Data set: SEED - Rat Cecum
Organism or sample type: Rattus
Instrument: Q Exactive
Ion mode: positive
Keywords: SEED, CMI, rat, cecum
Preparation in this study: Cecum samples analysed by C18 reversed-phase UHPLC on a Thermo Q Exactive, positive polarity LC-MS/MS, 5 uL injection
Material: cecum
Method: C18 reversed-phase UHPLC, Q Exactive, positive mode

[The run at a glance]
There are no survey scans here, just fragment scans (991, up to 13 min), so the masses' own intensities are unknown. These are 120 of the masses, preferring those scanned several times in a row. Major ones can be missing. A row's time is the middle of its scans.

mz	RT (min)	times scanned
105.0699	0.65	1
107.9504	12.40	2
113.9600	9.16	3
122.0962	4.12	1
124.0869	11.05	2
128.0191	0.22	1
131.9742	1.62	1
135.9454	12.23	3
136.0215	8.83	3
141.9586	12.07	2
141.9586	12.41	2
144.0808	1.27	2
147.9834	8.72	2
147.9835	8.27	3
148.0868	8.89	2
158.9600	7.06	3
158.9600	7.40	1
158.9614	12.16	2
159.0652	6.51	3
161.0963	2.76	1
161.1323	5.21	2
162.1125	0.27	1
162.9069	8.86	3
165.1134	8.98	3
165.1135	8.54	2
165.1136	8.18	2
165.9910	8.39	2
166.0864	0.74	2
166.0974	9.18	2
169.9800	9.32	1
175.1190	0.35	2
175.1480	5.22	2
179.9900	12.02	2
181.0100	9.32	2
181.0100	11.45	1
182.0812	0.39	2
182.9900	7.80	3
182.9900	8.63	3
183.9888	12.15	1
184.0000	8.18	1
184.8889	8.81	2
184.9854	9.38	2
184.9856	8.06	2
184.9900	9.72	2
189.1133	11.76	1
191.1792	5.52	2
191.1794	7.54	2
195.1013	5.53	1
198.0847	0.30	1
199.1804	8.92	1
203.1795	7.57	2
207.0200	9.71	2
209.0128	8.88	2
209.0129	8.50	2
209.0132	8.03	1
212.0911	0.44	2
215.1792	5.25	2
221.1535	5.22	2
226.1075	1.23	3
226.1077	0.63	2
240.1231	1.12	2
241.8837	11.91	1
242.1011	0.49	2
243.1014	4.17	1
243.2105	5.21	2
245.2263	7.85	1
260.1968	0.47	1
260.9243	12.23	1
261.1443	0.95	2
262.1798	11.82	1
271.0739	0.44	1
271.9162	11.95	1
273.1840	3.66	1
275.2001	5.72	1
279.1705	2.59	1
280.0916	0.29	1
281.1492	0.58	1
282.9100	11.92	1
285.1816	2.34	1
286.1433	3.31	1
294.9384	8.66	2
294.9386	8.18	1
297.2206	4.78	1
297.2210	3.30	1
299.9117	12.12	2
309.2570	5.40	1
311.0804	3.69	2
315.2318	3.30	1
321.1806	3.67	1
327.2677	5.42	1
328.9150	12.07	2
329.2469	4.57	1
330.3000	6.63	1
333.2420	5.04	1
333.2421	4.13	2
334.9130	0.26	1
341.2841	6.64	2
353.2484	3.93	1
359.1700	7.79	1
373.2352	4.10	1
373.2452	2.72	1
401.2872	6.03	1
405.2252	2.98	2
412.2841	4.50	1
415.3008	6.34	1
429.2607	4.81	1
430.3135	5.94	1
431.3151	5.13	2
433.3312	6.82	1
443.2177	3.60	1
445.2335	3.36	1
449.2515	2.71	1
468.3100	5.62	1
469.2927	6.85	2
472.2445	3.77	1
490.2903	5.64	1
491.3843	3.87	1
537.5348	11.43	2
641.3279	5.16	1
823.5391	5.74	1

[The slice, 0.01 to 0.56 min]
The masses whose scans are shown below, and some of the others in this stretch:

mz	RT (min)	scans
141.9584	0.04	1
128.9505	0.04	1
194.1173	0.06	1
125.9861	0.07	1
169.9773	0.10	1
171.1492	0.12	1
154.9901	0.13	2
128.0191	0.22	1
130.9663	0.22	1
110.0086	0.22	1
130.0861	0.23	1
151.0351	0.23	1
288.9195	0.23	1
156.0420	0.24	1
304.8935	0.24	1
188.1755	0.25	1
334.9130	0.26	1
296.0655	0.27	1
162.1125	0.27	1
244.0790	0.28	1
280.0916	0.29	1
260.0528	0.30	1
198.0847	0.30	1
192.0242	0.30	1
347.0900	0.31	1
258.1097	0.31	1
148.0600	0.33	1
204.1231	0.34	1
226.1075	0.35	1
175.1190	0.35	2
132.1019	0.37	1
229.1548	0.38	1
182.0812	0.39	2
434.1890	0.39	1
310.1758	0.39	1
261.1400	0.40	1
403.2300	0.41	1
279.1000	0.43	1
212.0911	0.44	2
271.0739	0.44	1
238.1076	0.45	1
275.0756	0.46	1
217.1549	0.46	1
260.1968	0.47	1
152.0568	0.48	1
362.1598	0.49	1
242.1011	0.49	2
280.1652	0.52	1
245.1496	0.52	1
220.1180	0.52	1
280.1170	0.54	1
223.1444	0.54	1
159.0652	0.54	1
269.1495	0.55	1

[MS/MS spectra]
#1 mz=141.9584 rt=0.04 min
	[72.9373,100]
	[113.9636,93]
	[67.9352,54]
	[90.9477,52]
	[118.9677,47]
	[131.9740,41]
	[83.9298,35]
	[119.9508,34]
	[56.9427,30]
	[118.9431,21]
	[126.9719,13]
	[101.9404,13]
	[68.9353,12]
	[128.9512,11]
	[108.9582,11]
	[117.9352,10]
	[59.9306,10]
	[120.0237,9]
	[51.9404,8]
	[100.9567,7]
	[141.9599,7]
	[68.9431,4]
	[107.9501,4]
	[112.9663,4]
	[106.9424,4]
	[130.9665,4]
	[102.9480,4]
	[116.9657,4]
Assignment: Likely inorganic or metal-containing ion.

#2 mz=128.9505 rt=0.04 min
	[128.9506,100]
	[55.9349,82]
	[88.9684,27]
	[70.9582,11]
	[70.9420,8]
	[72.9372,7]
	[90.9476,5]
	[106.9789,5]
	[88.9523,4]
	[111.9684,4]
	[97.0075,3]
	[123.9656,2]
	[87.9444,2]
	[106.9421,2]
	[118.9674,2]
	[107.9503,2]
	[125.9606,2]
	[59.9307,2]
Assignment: Likely inorganic or metal-containing ion.

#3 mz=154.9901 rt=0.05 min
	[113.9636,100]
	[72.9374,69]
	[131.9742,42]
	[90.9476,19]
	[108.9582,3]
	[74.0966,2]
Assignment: Likely inorganic or metal-containing ion.

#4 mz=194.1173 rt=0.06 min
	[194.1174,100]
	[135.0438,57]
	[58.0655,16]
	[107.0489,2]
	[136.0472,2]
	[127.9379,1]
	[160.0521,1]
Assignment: [M]+ of C11H16NO2; best candidate, uncertain: (4-carboxyphenyl)methyl-trimethylazanium, C[N+](C)(C)Cc1ccc(C(=O)O)cc1.
Possible structures for C11H16NO2 [M]+ (probability):
  0.58 (4-carboxyphenyl)methyl-trimethylazanium, C[N+](C)(C)Cc1ccc(C(=O)O)cc1
  0.06 (3-carboxyphenyl)methyl-trimethylazanium, C[N+](C)(C)Cc1cccc(C(=O)O)c1
  0.36 something else
Annotated peaks:
  194.1174 C11H16NO2+ (precursor)
  135.0438 C8H7O2+ (loss of C3H9N)
  107.0489 C7H7O+ (loss of C4H9NO)
  58.0655 C3H8N+

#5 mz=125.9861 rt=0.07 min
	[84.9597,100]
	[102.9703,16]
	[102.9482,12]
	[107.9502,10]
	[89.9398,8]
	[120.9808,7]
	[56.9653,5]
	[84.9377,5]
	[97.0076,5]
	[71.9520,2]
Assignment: Likely inorganic or metal-containing ion.

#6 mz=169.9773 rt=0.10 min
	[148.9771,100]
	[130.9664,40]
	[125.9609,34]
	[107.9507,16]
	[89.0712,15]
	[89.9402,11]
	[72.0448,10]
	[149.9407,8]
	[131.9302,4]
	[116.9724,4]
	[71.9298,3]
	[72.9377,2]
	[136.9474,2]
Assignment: Likely inorganic or metal-containing ion.

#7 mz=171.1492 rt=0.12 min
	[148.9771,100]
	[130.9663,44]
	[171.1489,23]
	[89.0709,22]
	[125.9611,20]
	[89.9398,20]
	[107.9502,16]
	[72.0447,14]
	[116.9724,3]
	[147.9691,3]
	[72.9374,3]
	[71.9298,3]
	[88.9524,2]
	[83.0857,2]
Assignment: Tentative composition C9H19N2O+. Much of the strong signal is not assigned to this ion.

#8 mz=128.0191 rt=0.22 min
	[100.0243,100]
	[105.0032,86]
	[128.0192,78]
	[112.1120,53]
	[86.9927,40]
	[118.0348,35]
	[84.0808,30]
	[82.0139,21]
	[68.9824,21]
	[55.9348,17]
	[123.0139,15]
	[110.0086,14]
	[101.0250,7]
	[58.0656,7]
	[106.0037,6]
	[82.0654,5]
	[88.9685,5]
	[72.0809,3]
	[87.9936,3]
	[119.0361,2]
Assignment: Likely magnesium adduct ion: MgC3H6NO3+.

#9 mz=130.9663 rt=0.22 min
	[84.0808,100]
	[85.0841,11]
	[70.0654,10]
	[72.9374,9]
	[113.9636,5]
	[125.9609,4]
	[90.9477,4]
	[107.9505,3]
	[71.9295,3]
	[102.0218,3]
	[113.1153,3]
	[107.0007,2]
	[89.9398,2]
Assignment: Likely iron adduct ion: FeC2H5NO2+. A better scan would help confirm this.

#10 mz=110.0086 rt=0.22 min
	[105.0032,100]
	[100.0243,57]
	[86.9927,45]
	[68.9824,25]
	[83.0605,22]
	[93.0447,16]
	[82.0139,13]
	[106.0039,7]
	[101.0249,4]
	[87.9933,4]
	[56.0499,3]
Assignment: Likely magnesium adduct ion: MgC3H4NO2+.

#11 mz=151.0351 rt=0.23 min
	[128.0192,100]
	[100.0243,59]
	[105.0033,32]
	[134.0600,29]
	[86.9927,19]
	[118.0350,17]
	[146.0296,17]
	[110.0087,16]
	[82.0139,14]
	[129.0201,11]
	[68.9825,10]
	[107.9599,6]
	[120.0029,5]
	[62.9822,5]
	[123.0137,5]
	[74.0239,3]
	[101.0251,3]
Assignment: Likely magnesium adduct ion: MgC5H7N2O2+.

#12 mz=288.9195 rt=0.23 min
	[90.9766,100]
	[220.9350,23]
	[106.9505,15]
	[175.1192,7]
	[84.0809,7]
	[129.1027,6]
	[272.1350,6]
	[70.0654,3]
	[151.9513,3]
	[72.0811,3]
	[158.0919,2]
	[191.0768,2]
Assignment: Likely inorganic or metal-containing ion.

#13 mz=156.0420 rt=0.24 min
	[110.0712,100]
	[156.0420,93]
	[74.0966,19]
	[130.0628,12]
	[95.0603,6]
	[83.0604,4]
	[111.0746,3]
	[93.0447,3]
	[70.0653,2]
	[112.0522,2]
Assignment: Likely inorganic or metal-containing ion. A better scan would help confirm this.

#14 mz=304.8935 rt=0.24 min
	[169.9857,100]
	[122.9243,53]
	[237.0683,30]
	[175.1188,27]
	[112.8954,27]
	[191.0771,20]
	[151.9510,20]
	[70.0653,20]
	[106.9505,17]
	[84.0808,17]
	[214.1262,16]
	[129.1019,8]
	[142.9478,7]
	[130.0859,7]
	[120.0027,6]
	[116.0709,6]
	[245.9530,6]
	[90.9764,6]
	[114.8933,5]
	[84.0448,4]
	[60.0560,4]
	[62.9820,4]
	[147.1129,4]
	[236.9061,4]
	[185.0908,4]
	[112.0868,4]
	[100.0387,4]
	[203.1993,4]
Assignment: Likely inorganic or metal-containing ion.

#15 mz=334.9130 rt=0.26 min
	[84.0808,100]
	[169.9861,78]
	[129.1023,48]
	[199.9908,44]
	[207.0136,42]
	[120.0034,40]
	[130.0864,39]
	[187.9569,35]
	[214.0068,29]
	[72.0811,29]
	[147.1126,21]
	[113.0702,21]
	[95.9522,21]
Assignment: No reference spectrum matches. No confident formula. Small ions: 130.0864 C6H12NO2+, 129.1023 C6H13N2O+, 84.0808 C5H10N+, 72.0811 C4H10N+. Possible markers: 84.0808 (lysine or pipecolate immonium).

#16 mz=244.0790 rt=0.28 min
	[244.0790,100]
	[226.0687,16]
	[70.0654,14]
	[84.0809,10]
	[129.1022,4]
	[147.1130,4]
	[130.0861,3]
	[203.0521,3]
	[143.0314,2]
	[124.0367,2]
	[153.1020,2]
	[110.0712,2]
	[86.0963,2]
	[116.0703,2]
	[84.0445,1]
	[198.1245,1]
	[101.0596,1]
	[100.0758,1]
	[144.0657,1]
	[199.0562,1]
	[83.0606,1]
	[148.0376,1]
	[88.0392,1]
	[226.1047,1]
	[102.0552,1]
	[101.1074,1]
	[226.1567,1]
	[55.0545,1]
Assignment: Tentatively N-acetylglucosamine, CC(=O)NC1C(O)OC(CO)C(O)C1O or a related isomer (C8H15NO6, [M+Na]+). Class: Organooxygen compounds.
Possible structures for C8H15NO6 [M+Na]+ (probability):
  0.34 N-acetylglucosamine, CC(=O)NC1C(O)OC(CO)C(O)C1O
  0.19 N-Acetyl-D-Mannosamine, CC(=O)NC(C=O)C(O)C(O)C(O)CO
  0.47 something else
Annotated peaks:
  244.0790 C8H15NNaO6+ (precursor)
  226.0687 C8H13NNaO5+ (loss of H2O)
  203.0521 C6H12NaO6+ (loss of C2H3N)
  144.0657 C6H10NO3+
  143.0314 C4H8NaO4+
  130.0861 C6H12NO2+
  124.0367 C4H7NNaO2+
  116.0703 C5H10NO2+
  102.0552 C4H8NO2+
  101.0596 C5H9O2+
  100.0758 C5H10NO+
  88.0392 C3H6NO2+
  86.0963 C5H12N+
  84.0809 C5H10N+
  84.0445 C4H6NO+
  70.0654 C4H8N+

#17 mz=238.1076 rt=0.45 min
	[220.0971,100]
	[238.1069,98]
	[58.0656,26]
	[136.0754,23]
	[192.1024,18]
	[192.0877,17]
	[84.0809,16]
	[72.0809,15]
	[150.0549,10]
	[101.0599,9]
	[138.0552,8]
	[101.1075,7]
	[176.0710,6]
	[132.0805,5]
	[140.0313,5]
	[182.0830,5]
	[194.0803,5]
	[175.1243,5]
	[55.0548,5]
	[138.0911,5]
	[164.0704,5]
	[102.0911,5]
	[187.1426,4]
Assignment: Ion C12H16NO4+, likely [M+H]+ of C12H15NO4; structure open.
Annotated peaks:
  238.1069 C12H16NO4+ (precursor)
  220.0971 C12H14NO3+ (loss of H2O)
  194.0803 C10H12NO3+ (loss of C2H4O)
  192.1024 C11H14NO2+ (loss of CH2O2)
  176.0710 C10H10NO2+ (loss of C2H6O2)
  164.0704 C9H10NO2+ (loss of C3H6O2)
  150.0549 C8H8NO2+ (loss of C4H8O2)
  138.0911 C8H12NO+
  138.0552 C7H8NO2+
  136.0754 C8H10NO+
  132.0805 C9H10N+
  102.0911 C5H12NO+
  101.0599 C5H9O2+
  84.0809 C5H10N+
  72.0809 C4H10N+
  58.0656 C3H8N+
  55.0548 C4H7+

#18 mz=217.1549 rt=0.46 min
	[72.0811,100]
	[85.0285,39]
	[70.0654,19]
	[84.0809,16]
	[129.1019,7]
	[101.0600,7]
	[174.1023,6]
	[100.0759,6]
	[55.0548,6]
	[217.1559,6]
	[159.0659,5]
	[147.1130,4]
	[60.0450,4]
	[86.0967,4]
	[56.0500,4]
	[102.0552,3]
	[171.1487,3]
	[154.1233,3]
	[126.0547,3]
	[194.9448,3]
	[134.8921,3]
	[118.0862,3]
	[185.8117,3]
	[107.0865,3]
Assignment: Ion C10H21N2O3+, likely [M+H]+ of C10H20N2O3; structure open. Class: Carboxylic acids and derivatives.
Possible structures for C10H20N2O3 [M+H]+ (probability):
  0.18 Valylvaline, CC(C)C(N)C(=O)NC(C(=O)O)C(C)C
  0.04 2-(2-aminopentanoylamino)-3-methylbutanoic acid, CCCC(N)C(=O)NC(C(=O)O)C(C)C
  0.78 something else
Annotated peaks:
  217.1559 C10H21N2O3+ (precursor)
  147.1130 C6H15N2O2+ (loss of C4H6O)
  129.1019 C6H13N2O+ (loss of C4H8O2)
  101.0600 C5H9O2+
  100.0759 C5H10NO+
  85.0285 C4H5O2+
  84.0809 C5H10N+
  72.0811 C4H10N+
  70.0654 C4H8N+
  55.0548 C4H7+

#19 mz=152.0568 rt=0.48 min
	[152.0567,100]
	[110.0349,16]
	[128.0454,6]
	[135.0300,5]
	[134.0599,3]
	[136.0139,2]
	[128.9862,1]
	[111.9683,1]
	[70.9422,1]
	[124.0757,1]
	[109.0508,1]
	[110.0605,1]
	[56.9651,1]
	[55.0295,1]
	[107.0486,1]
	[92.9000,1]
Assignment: Composition C5H6N5O+; not identified further. Class: Imidazopyrimidines.
Annotated peaks:
  152.0567 C5H6N5O+ (precursor)
  135.0300 C5H3N4O+ (loss of NH3)
  110.0349 C4H4N3O+ (loss of CH2N2)
  109.0508 C4H5N4+ (loss of HNCO)

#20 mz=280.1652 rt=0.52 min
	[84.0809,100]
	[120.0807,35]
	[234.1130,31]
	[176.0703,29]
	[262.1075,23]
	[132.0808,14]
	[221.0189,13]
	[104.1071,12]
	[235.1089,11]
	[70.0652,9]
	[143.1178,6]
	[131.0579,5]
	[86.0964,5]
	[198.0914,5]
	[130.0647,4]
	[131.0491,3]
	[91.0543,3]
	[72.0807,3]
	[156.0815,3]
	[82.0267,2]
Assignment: Composition C14H22N3O3+; not identified further.
Annotated peaks:
  234.1130 C13H16NO3+ (loss of CH6N2)
  198.0914 C13H12NO+
  176.0703 C10H10NO2+
  143.1178 C7H15N2O+
  132.0808 C9H10N+
  130.0647 C9H8N+
  120.0807 C8H10N+
  104.1071 C5H14NO+
  86.0964 C5H12N+
  84.0809 C5H10N+
  70.0652 C4H8N+

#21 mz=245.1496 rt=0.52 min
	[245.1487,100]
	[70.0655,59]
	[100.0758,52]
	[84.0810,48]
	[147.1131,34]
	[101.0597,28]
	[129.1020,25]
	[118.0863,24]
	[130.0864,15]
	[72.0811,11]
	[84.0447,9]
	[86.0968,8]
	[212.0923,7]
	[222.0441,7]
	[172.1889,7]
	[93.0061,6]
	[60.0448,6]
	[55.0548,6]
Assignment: Ion C11H21N2O4+, likely [M+H]+ of C11H20N2O4; structure open. Class: Carboxylic acids and derivatives.
Annotated peaks:
  245.1487 C11H21N2O4+ (precursor)
  147.1131 C6H15N2O2+ (loss of C5H6O2)
  130.0864 C6H12NO2+
  129.1020 C6H13N2O+
  118.0863 C5H12NO2+
  101.0597 C5H9O2+
  100.0758 C5H10NO+
  86.0968 C5H12N+
  84.0810 C5H10N+
  84.0447 C4H6NO+
  72.0811 C4H10N+
  70.0655 C4H8N+
  60.0448 C2H6NO+
  55.0548 C4H7+

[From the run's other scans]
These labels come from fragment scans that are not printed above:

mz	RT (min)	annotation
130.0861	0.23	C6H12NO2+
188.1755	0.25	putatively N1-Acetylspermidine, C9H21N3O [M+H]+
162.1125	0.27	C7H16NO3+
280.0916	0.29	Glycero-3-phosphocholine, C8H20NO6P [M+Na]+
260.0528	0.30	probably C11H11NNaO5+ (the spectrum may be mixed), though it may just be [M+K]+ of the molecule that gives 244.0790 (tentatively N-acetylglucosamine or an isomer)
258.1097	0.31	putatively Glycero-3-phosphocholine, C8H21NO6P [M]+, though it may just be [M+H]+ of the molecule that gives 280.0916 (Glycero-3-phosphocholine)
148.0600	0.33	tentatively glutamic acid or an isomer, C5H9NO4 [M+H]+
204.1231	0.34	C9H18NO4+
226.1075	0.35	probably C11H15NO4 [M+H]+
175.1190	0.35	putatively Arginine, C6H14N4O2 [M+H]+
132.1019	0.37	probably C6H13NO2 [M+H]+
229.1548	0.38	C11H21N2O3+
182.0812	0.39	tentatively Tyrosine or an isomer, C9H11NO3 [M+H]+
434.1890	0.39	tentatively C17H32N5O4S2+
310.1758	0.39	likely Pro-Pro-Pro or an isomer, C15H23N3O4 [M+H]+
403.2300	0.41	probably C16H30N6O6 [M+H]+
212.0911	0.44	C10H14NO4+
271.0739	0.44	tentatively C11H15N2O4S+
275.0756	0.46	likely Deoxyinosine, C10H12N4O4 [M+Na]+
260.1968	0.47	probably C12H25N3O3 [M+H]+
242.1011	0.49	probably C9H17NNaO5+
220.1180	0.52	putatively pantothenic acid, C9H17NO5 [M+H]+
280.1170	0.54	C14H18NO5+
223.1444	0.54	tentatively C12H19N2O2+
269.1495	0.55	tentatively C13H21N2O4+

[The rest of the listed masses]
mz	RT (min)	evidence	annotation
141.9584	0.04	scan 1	probably an inorganic or metal-containing ion
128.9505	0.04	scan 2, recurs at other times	probably an inorganic or metal-containing ion (perhaps background, or a peak's tail)
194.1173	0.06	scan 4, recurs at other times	tentatively (4-carboxyphenyl)methyl-trimethylazanium, C11H16NO2 [M]+, usually a lab contaminant (perhaps background, or a peak's tail)
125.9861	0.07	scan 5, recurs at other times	probably an inorganic or metal-containing ion (perhaps background, or a peak's tail)
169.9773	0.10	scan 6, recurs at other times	probably an inorganic or metal-containing ion (perhaps background, or a peak's tail)
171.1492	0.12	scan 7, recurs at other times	tentatively C9H19N2O+ (the spectrum may be mixed) (perhaps background, or a peak's tail)
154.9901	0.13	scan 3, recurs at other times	probably an inorganic or metal-containing ion (perhaps background, or a peak's tail)
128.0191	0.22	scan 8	probably a magnesium adduct ion
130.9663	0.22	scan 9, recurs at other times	probably an iron adduct ion (perhaps background, or a peak's tail)
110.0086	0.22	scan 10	probably a magnesium adduct ion
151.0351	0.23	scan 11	probably a magnesium adduct ion
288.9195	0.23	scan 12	probably an inorganic or metal-containing ion
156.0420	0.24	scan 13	probably an inorganic or metal-containing ion
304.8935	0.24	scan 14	probably an inorganic or metal-containing ion
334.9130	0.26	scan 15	no label
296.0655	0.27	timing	probably [M+K]+ of the molecule that gives 280.0916 (Glycero-3-phosphocholine)
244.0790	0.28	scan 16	tentatively N-acetylglucosamine or an isomer, C8H15NO6 [M+Na]+
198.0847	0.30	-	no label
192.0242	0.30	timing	probably [M+2Na-H]+ of the molecule that gives 148.0600 (tentatively glutamic acid or an isomer)
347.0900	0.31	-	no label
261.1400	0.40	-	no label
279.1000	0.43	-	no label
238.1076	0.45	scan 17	probably C12H15NO4 [M+H]+
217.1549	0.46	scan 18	probably C10H20N2O3 [M+H]+
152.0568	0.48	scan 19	C5H6N5O+
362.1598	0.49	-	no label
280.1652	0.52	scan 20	C14H22N3O3+
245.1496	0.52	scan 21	probably C11H20N2O4 [M+H]+
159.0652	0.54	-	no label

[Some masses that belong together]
- At 0.29 min, 2 masses probably come from one molecule, Glycero-3-phosphocholine (C8H20NO6P): 280.0916 [M+Na]+ and 296.0655 [M+K]+.
- At 0.33 min, 2 masses probably come from one molecule, tentatively glutamic acid or an isomer (C5H9NO4): 148.0600 [M+H]+ and 192.0242 [M+2Na-H]+.